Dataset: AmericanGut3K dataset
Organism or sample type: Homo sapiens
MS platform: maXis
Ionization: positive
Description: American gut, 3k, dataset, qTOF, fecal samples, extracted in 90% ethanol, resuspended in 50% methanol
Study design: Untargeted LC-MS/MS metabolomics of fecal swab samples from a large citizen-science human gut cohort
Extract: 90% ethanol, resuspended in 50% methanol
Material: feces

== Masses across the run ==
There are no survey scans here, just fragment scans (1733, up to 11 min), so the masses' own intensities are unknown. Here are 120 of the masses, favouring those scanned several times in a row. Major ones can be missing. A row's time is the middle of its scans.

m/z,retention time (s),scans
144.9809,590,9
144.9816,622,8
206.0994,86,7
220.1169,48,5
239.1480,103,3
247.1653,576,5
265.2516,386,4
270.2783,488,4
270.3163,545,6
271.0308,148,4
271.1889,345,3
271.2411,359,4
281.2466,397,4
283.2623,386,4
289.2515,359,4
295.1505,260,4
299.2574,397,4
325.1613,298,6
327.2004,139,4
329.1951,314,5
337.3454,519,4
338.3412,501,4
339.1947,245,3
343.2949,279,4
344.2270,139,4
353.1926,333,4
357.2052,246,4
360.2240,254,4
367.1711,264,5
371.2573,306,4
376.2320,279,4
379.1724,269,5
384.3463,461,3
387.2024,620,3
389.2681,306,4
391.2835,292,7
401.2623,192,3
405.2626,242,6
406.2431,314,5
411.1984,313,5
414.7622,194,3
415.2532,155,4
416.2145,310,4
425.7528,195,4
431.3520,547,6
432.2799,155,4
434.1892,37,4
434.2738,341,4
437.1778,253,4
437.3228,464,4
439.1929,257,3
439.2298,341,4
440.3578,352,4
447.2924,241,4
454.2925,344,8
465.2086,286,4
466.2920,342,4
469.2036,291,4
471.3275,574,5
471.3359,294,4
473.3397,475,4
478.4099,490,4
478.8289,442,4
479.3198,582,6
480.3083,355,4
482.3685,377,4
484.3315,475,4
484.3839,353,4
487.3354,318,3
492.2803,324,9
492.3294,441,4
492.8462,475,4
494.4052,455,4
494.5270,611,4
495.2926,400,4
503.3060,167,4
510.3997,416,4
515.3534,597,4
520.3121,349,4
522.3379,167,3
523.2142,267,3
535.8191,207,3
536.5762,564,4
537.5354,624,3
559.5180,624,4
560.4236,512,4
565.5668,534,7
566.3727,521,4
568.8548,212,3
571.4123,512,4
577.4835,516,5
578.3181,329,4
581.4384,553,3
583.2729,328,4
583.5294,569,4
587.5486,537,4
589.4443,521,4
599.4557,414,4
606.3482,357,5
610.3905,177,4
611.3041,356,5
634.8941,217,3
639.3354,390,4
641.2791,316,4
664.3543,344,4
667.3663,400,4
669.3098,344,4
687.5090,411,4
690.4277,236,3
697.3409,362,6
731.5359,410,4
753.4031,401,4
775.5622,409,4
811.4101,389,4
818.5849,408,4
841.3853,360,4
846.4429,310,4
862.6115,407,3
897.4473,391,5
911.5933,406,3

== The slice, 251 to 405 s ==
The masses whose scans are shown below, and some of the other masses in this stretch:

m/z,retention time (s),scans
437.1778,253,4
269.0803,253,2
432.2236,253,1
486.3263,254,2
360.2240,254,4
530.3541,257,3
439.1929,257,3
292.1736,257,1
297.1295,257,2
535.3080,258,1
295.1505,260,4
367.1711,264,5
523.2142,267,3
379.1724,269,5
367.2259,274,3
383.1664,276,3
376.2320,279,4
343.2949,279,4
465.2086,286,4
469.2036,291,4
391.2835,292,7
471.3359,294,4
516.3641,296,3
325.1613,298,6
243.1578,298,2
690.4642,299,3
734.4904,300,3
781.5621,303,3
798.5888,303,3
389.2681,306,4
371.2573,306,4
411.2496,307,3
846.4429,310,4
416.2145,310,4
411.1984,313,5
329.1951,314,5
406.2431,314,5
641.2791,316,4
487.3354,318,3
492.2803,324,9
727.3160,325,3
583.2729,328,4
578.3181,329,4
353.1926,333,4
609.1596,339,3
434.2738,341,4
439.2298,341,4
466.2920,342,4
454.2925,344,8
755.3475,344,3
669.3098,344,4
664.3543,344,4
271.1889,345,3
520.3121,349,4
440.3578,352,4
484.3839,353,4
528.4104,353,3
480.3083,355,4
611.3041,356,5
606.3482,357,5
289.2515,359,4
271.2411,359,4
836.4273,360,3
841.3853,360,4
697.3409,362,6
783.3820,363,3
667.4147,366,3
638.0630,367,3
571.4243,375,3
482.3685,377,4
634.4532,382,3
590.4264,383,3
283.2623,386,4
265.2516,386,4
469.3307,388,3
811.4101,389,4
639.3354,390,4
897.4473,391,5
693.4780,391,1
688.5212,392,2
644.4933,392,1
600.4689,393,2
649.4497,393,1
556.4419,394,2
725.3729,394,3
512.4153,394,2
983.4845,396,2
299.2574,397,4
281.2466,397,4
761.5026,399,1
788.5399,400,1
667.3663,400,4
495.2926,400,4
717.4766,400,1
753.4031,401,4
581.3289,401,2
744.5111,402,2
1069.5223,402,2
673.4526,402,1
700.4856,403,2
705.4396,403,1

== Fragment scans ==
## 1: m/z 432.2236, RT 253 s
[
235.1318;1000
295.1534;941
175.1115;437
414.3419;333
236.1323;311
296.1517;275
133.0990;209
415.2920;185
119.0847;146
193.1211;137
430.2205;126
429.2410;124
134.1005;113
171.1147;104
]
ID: Tentative composition C20H34NO9+.
Peak assignments:
119.0847: C9H11+
175.1115: C12H15O+
193.1211: C12H17O2+
235.1318: C14H19O3+
295.1534: C16H23O5+

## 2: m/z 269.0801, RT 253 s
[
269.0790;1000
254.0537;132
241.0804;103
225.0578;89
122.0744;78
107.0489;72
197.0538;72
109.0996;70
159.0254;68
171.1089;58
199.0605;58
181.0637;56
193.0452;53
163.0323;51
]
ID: Tentative composition C16H13O4+.

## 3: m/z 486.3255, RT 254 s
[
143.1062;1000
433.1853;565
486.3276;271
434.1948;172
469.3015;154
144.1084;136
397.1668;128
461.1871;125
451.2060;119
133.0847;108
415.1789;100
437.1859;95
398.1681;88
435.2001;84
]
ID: Likely formula C22H44O10 ([M+NH4]+, ion C22H48NO10+).

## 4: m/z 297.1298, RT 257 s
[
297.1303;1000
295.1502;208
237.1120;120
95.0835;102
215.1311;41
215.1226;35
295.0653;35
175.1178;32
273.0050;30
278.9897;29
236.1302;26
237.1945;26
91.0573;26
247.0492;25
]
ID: Composition C13H22NaO6+; not identified further. A better scan would help confirm this.

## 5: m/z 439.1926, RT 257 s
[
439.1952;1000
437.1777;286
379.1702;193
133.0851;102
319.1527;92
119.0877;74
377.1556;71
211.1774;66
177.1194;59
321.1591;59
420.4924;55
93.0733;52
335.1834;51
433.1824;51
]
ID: Tentative composition C20H32NaO9+. A better scan would help confirm this.

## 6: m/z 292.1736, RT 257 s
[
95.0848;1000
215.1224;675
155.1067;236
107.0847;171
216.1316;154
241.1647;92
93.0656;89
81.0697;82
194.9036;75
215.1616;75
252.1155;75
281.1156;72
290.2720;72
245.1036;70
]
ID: Likely formula C13H22O6 ([M+NH4]+, ion C13H26NO6+). A better scan would help confirm this.
Peak assignments:
81.0697: C6H9+
95.0848: C7H11+
107.0847: C8H11+
155.1067: C9H15O2+

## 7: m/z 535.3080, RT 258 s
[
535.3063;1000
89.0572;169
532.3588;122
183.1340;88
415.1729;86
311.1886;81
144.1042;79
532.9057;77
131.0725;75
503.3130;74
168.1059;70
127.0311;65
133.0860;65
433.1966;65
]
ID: Tentative composition C24H48NaO11+. Another ion of the same compound would help confirm this.

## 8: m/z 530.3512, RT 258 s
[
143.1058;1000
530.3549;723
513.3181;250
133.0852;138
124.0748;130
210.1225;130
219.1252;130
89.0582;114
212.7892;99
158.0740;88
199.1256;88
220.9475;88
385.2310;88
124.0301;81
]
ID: [M+NH4]+ of C24H48O11; best candidate, uncertain: CCCCCC(=O)OCCOCCOCCOCCOCCOCCOCCOCCOCCO. A better scan would help confirm this.
Ranked candidates for C24H48O11 [M+NH4]+:
CCCCCC(=O)OCCOCCOCCOCCOCCOCCOCCOCCOCCO 64%
none of these 36%
Peak assignments:
133.0852: C6H13O3+
143.1058: C8H15O2+
219.1252: C13H17NO2+•
530.3549: C24H52NO11+ precursor

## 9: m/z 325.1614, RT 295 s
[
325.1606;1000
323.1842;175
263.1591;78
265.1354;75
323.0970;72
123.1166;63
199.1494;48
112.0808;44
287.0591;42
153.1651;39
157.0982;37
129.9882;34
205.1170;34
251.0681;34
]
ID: Tentative composition C15H26NaO6+. A better scan would help confirm this.

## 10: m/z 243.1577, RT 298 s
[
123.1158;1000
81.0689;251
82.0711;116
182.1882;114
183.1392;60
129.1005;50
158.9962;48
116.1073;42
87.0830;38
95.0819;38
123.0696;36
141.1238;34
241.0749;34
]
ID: Likely formula C13H22O4 ([M+H]+, ion C13H23O4+). A better scan would help confirm this.
Peak assignments:
81.0689: C6H9+
123.1158: C9H15+

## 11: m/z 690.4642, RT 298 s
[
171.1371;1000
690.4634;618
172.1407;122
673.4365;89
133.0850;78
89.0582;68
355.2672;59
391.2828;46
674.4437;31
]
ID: [M+NH4]+ of C32H64O14, probably CCCCCCCC(=O)OCCOCCOCCOCCOCCOCCOCCOCCOCCOCCOCCOCCO. Class: Fatty Acyls.
Ranked candidates for C32H64O14 [M+NH4]+:
CCCCCCCC(=O)OCCOCCOCCOCCOCCOCCOCCOCCOCCOCCOCCOCCO 77%
none of these 23%
Peak assignments:
133.0850: C6H13O3+ (*CCOCCOCCO)
171.1371: C10H19O2+ (*CCOC(=O)CCCCCCC)
673.4365: C32H65O14+
690.4634: C32H68NO14+ precursor

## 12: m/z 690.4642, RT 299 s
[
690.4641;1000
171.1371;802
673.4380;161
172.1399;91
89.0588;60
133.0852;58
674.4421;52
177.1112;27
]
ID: [M+NH4]+ of C32H64O14, probably CCCCCCCC(=O)OCCOCCOCCOCCOCCOCCOCCOCCOCCOCCOCCOCCO. Class: Fatty Acyls.
Ranked candidates for C32H64O14 [M+NH4]+:
CCCCCCCC(=O)OCCOCCOCCOCCOCCOCCOCCOCCOCCOCCOCCOCCO 78%
none of these 22%
Peak assignments:
89.0588: C4H9O2+ (*CCOCCO)
133.0852: C6H13O3+ (*CCOCCOCCO)
171.1371: C10H19O2+ (*CCOC(=O)CCCCCCC)
673.4380: C32H65O14+
690.4641: C32H68NO14+ precursor

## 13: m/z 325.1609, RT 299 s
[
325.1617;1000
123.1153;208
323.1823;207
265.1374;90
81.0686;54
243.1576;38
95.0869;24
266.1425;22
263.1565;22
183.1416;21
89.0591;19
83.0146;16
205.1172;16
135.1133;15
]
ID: Tentative composition C15H26NaO6+. A better scan would help confirm this.

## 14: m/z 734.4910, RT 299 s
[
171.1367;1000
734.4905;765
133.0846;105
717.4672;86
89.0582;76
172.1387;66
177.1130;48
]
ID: [M+NH4]+ of C34H68O15, probably CCCCCCCC(=O)OCCOCCOCCOCCOCCOCCOCCOCCOCCOCCOCCOCCOCCO. Class: Fatty Acyls.
Ranked candidates for C34H68O15 [M+NH4]+:
CCCCCCCC(=O)OCCOCCOCCOCCOCCOCCOCCOCCOCCOCCOCCOCCOCCO 74%
CCCCC(CC)C(=O)OCCOCCOCCOCCOCCOCCOCCOCCOCCOCCOCCOCCOCCO 4%
none of these 22%
Peak assignments:
133.0846: C6H13O3+ (*CCOCCOCCO)
171.1367: C10H19O2+ (*CCOC(=O)CCCCCCC)
734.4905: C34H72NO15+ precursor

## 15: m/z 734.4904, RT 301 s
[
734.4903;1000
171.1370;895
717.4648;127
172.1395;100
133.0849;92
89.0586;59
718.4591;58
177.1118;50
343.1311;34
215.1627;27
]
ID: [M+NH4]+ of C34H68O15, probably CCCCCCCC(=O)OCCOCCOCCOCCOCCOCCOCCOCCOCCOCCOCCOCCOCCO. Class: Fatty Acyls.
Ranked candidates for C34H68O15 [M+NH4]+:
CCCCCCCC(=O)OCCOCCOCCOCCOCCOCCOCCOCCOCCOCCOCCOCCOCCO 74%
CCCCC(CC)C(=O)OCCOCCOCCOCCOCCOCCOCCOCCOCCOCCOCCOCCOCCO 4%
none of these 22%
Peak assignments:
89.0586: C4H9O2+ (*CCOCCO)
133.0849: C6H13O3+ (*CCOCCOCCO)
171.1370: C10H19O2+ (*CCOC(=O)CCCCCCC)
717.4648: C34H69O15+
718.4591: C33H68NO15+
734.4903: C34H72NO15+ precursor

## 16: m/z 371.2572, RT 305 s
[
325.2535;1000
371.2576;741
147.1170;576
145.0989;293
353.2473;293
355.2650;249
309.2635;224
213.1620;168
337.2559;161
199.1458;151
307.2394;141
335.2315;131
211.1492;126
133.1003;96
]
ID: Tentative composition C24H35O3+. A better scan would help confirm this.
Peak assignments:
133.1003: C10H13+
147.1170: C11H15+
213.1620: C16H21+
307.2394: C23H31+
325.2535: C23H33O+
353.2473: C24H33O2+
371.2576: C24H35O3+ precursor

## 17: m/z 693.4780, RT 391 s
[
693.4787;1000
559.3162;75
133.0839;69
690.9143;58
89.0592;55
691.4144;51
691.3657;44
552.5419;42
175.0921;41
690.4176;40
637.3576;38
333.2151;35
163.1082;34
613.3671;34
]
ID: Tentative composition C36H69O12+. A better scan would help confirm this.

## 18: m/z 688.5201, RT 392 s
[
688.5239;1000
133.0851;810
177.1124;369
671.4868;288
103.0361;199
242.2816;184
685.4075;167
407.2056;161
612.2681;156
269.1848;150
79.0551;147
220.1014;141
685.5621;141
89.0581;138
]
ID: Tentative composition C34H74NO12+. A better scan would help confirm this.

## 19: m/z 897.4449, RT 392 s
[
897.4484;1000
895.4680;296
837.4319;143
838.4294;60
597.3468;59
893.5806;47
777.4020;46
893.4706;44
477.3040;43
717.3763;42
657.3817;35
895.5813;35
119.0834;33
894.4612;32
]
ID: Tentative composition C43H70NaO18+. A better scan would help confirm this.

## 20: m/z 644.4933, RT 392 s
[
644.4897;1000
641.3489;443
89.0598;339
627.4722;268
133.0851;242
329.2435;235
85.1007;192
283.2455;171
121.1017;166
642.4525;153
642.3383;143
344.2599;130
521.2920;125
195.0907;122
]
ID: Tentative composition C32H70NO11+.

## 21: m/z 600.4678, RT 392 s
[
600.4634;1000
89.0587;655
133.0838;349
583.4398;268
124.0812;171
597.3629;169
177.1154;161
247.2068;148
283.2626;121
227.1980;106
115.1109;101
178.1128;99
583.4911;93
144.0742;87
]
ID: Composition C30H66NO10+; not identified further.

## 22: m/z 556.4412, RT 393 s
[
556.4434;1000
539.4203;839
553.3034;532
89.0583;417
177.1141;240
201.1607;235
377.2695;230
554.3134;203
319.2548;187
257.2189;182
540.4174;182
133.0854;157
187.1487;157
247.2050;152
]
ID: Tentative composition C28H62NO9+.

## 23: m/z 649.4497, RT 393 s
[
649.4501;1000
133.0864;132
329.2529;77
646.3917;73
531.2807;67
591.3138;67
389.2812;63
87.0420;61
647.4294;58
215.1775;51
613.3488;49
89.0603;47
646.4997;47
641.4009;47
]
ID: Tentative composition C32H66NaO11+. A better scan would help confirm this.

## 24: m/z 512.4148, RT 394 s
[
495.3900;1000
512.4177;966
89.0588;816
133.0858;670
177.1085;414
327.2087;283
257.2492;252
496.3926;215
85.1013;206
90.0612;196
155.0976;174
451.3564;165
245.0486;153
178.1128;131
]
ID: Tentative composition C26H58NO8+.
Ranked candidates for C26H54O8 [M+NH4]+:
Dodecylheptaglycol, CCCCCCCCCCCCOCCOCCOCCOCCOCCOCCOCCO 38%
none of these 62%
Peak assignments:
85.1013: C6H13+
89.0588: C4H9O2+
133.0858: C6H13O3+
495.3900: C26H55O8+
512.4177: C26H58NO8+ precursor

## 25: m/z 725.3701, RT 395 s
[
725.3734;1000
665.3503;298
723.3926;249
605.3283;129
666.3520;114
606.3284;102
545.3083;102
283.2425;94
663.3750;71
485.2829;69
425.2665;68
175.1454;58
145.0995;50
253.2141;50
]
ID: Tentative composition C35H58NaO14+. A better scan would help confirm this.
Peak assignments:
283.2425: C21H31+
425.2665: C25H38NaO4+
545.3083: C29H46NaO8+
665.3503: C33H54NaO12+
725.3734: C35H58NaO14+ precursor

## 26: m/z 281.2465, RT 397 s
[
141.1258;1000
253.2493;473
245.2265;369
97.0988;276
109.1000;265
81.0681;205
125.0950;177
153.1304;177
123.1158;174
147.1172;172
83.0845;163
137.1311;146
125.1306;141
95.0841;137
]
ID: Composition C18H33O2+; not identified further. A better scan would help confirm this.

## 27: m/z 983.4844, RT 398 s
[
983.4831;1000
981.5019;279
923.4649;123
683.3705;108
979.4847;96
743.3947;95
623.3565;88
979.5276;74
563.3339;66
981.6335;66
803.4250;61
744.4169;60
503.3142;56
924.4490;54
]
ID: Tentative composition C47H76NaO20+. A better scan would help confirm this.
Peak assignments:
563.3339: C33H48NaO6+
683.3705: C28H59O18+
743.3947: C39H60NaO12+
983.4831: C47H76NaO20+ precursor

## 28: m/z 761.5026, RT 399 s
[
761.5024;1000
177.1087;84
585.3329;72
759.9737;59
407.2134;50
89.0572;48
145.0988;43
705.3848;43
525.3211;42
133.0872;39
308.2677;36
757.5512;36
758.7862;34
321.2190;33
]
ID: Tentative composition C40H73O13+. A better scan would help confirm this.

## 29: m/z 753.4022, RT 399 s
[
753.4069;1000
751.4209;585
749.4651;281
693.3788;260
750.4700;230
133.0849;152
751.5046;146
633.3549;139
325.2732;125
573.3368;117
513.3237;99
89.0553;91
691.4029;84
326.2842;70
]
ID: Neutral losses: C2H4O2 to 693.3788, C6H12O6 to 573.3368.

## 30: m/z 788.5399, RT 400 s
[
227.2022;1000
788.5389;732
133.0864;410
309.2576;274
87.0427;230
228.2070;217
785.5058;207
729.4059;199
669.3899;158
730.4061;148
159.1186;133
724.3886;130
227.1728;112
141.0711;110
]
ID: Composition C38H78NO15+; not identified further. A better scan would help confirm this.

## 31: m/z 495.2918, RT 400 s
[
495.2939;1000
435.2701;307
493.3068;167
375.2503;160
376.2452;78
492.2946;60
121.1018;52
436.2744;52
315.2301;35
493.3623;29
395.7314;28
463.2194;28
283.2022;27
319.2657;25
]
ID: Tentative composition C25H44NaO8+.
Peak assignments:
121.1018: C9H13+
283.2022: C18H28NaO+
315.2301: C19H32NaO2+
435.2701: C23H40NaO6+
495.2939: C25H44NaO8+ precursor

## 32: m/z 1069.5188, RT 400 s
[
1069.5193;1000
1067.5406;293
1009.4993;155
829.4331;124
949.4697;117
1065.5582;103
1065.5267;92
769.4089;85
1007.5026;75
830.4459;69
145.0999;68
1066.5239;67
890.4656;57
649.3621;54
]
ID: Tentative composition C51H82NaO22+.
Peak assignments:
145.0999: C11H13+
649.3621: C28H57O16+
829.4331: C43H66NaO14+
949.4697: C47H74NaO18+
1069.5193: C51H82NaO22+ precursor

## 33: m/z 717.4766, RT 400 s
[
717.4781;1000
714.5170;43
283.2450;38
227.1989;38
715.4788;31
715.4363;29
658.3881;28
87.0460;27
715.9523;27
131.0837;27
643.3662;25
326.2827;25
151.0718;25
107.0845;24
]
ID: Tentative composition C38H69O12+. A better scan would help confirm this.

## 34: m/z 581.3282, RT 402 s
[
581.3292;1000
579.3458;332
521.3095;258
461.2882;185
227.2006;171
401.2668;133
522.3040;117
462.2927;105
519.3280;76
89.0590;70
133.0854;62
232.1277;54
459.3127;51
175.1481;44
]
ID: Tentative composition C29H50NaO10+.
Peak assignments:
89.0590: C4H9O2+
133.0854: C6H13O3+
175.1481: C13H19+
227.2006: C14H27O2+
401.2668: C23H38NaO4+
462.2927: C25H43NaO6+•
519.3280: C28H48NaO7+
581.3292: C29H50NaO10+ precursor

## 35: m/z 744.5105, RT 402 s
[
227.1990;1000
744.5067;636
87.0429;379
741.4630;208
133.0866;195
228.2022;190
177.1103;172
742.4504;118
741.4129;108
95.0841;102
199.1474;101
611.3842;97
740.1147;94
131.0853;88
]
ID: Tentative composition C36H74NO14+.
Ranked candidates for C36H70O14 [M+NH4]+:
O=C(OCC(O)CO)C(CC(O)CO)C(CC(O)CO)C(CC(O)CO)C(CCCC=CCCCCCCCCCC(O)CO)CC(O)CO 14%
CCCCCCCCCCCC(=O)OCCOCCOCCOCCOCCOCCOCCOCCOCCOCCOCCOC(C)=O 9%
CCCCCCCCCCCC(=O)OCCOCCOCCOCCOCCOCCOCCOCCOCCOCCOCCC(=O)OC 7%
O=C(O)C(CC(O)CO)C(CC(O)CO)C(CC(O)CO)C(CC(O)CO)C(CCC=CCCCCCCCCCC(O)CO)CC(O)CO 4%
none of these 66%
Peak assignments:
87.0429: C4H7O2+
131.0853: C10H11+
133.0866: C6H13O3+
199.1474: C15H19+
227.1990: C14H27O2+
744.5067: C36H74NO14+ precursor

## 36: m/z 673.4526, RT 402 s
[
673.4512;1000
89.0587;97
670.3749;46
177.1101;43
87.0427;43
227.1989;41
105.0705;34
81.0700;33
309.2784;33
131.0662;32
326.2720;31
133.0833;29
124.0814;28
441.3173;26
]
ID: Tentative composition C36H65O11+. A better scan would help confirm this.

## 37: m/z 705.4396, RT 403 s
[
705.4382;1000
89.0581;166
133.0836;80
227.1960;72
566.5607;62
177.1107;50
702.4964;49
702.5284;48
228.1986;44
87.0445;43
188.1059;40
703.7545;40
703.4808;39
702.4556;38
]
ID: Tentative composition C34H66NaO13+. A better scan would help confirm this.

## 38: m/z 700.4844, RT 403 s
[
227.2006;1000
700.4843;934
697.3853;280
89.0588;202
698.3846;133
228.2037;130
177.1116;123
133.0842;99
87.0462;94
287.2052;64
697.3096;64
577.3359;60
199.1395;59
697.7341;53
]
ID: Tentatively CCCCCCCCCCCC(=O)OCCOCCOCCOCCOCCOCCOCCOCCOCCOCCOC(C)=O or a related isomer (C34H66O13, [M+NH4]+). A better scan would help confirm this.
Peak assignments:
89.0588: C4H9O2+
227.2006: C14H27O2+
700.4843: C34H70NO13+ precursor

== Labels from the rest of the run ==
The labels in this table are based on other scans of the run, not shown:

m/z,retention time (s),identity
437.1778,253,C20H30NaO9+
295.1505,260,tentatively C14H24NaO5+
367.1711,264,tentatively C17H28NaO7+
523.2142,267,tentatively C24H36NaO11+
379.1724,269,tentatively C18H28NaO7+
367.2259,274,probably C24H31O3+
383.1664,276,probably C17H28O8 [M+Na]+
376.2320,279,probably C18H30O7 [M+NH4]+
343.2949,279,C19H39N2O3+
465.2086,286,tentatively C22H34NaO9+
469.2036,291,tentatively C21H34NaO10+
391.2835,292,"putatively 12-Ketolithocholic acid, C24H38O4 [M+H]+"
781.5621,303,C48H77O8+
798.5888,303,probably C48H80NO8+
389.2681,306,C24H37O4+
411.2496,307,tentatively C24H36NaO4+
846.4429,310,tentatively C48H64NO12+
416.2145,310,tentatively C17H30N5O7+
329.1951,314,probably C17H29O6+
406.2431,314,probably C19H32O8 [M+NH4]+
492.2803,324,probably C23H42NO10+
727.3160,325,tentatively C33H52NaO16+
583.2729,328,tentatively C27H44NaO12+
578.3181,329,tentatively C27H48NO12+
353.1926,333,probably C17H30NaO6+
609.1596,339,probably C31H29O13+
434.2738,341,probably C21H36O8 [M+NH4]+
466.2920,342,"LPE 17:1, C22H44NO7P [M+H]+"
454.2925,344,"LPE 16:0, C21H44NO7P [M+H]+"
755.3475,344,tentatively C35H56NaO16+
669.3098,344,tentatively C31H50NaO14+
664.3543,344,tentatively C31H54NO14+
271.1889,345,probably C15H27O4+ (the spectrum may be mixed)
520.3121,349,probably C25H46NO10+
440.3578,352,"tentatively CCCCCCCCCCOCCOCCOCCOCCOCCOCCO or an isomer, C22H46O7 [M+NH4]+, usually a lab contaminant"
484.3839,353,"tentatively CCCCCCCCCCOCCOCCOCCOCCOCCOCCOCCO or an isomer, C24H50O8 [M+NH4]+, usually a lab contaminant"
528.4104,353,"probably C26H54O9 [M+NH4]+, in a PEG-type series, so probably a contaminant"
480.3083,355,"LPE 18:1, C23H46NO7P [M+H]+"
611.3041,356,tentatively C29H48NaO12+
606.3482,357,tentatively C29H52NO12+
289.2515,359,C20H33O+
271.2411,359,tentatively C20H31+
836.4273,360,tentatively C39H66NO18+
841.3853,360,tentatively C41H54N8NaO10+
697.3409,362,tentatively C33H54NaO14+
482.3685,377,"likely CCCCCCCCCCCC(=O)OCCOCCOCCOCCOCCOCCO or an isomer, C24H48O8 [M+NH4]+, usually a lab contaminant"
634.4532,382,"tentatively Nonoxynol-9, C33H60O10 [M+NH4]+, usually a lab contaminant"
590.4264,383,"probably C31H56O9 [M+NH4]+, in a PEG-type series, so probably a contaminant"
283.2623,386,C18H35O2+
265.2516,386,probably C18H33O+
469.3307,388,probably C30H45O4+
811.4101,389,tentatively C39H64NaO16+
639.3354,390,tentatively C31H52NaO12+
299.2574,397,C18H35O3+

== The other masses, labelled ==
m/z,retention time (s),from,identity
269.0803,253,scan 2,tentatively C16H13O4+
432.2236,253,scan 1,tentatively C20H34NO9+
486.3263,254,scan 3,"probably C22H44O10 [M+NH4]+, in a PEG-type series, so probably a contaminant"
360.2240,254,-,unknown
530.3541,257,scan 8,"tentatively CCCCCC(=O)OCCOCCOCCOCCOCCOCCOCCOCCOCCO, C24H48O11 [M+NH4]+, usually a lab contaminant"
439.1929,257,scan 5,tentatively C20H32NaO9+
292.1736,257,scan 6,probably C13H22O6 [M+NH4]+
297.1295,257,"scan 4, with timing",probably [M+Na]+ of the molecule that gives 292.1736 (C13H22O6)
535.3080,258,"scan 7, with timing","probably [M+Na]+ of the molecule that gives 530.3541 (tentatively CCCCCC(=O)OCCOCCOCCOCCOCCOCCOCCOCCOCCO), usually a lab contaminant"
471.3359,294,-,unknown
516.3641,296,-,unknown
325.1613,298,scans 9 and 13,tentatively C15H26NaO6+
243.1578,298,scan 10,probably C13H22O4 [M+H]+
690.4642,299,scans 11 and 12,"likely CCCCCCCC(=O)OCCOCCOCCOCCOCCOCCOCCOCCOCCOCCOCCOCCO, C32H64O14 [M+NH4]+, usually a lab contaminant"
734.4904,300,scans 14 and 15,"likely CCCCCCCC(=O)OCCOCCOCCOCCOCCOCCOCCOCCOCCOCCOCCOCCOCCO, C34H68O15 [M+NH4]+, usually a lab contaminant"
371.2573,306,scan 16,tentatively C24H35O3+
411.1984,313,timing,probably [M+Na]+ of the molecule that gives 406.2431 (C19H32O8)
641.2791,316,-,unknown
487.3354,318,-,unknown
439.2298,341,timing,probably [M+Na]+ of the molecule that gives 434.2738 (C21H36O8)
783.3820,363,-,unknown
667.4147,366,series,"probably a PEG-type polymer or detergent, one of a series 44.026 Da apart in neutral mass"
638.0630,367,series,"probably a PEG-type polymer or detergent, one of a series 44.026 Da apart in neutral mass"
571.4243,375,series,"probably a PEG-type polymer or detergent, one of a series 44.026 Da apart in neutral mass"
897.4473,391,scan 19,tentatively C43H70NaO18+
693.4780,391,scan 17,tentatively C36H69O12+
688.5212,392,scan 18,"tentatively C34H74NO12+, in a PEG-type series, so probably a contaminant"
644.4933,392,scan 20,"tentatively C32H70NO11+, in a PEG-type series, so probably a contaminant"
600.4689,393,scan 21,"probably C30H66NO10+, in a PEG-type series, so probably a contaminant"
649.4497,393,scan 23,tentatively C32H66NaO11+
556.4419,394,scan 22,"tentatively C28H62NO9+, in a PEG-type series, so probably a contaminant"
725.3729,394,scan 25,tentatively C35H58NaO14+
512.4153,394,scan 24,"tentatively C26H58NO8+, in a PEG-type series, so probably a contaminant"
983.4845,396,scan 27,tentatively C47H76NaO20+
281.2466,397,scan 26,probably C18H33O2+
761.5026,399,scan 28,tentatively C40H73O13+
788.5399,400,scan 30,probably C38H78NO15+
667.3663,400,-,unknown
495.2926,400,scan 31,tentatively C25H44NaO8+
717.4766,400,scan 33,tentatively C38H69O12+
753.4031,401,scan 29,unknown
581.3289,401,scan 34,tentatively C29H50NaO10+
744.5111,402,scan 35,tentatively C36H74NO14+
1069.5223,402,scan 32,tentatively C51H82NaO22+
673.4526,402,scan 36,tentatively C36H65O11+
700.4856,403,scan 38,"tentatively CCCCCCCCCCCC(=O)OCCOCCOCCOCCOCCOCCOCCOCCOCCOCCOC(C)=O or an isomer, C34H66O13 [M+NH4]+, usually a lab contaminant"
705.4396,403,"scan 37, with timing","probably [M+Na]+ of the molecule that gives 700.4856 (C34H66O13), usually a lab contaminant"

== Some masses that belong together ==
- At 257 s, 2 masses probably come from one molecule, tentatively CCCCCC(=O)OCCOCCOCCOCCOCCOCCOCCOCCOCCO (C24H48O11), usually a lab contaminant: 530.3541 [M+NH4]+ and 535.3080 [M+Na]+.
- At 257 s, 2 masses probably come from one molecule, C13H22O6: 292.1736 [M+NH4]+ and 297.1295 [M+Na]+.
- At 314 s, 2 masses probably come from one molecule, C19H32O8: 406.2431 [M+NH4]+ and 411.1984 [M+Na]+.
- At 341 s, 2 masses probably come from one molecule, C21H36O8: 434.2738 [M+NH4]+ and 439.2298 [M+Na]+.
- At 403 s, 2 masses probably come from one molecule, tentatively CCCCCCCCCCCC(=O)OCCOCCOCCOCCOCCOCCOCCOCCOCCOCCOC(C)=O or an isomer (C34H66O13), usually a lab contaminant: 700.4856 [M+NH4]+ and 705.4396 [M+Na]+.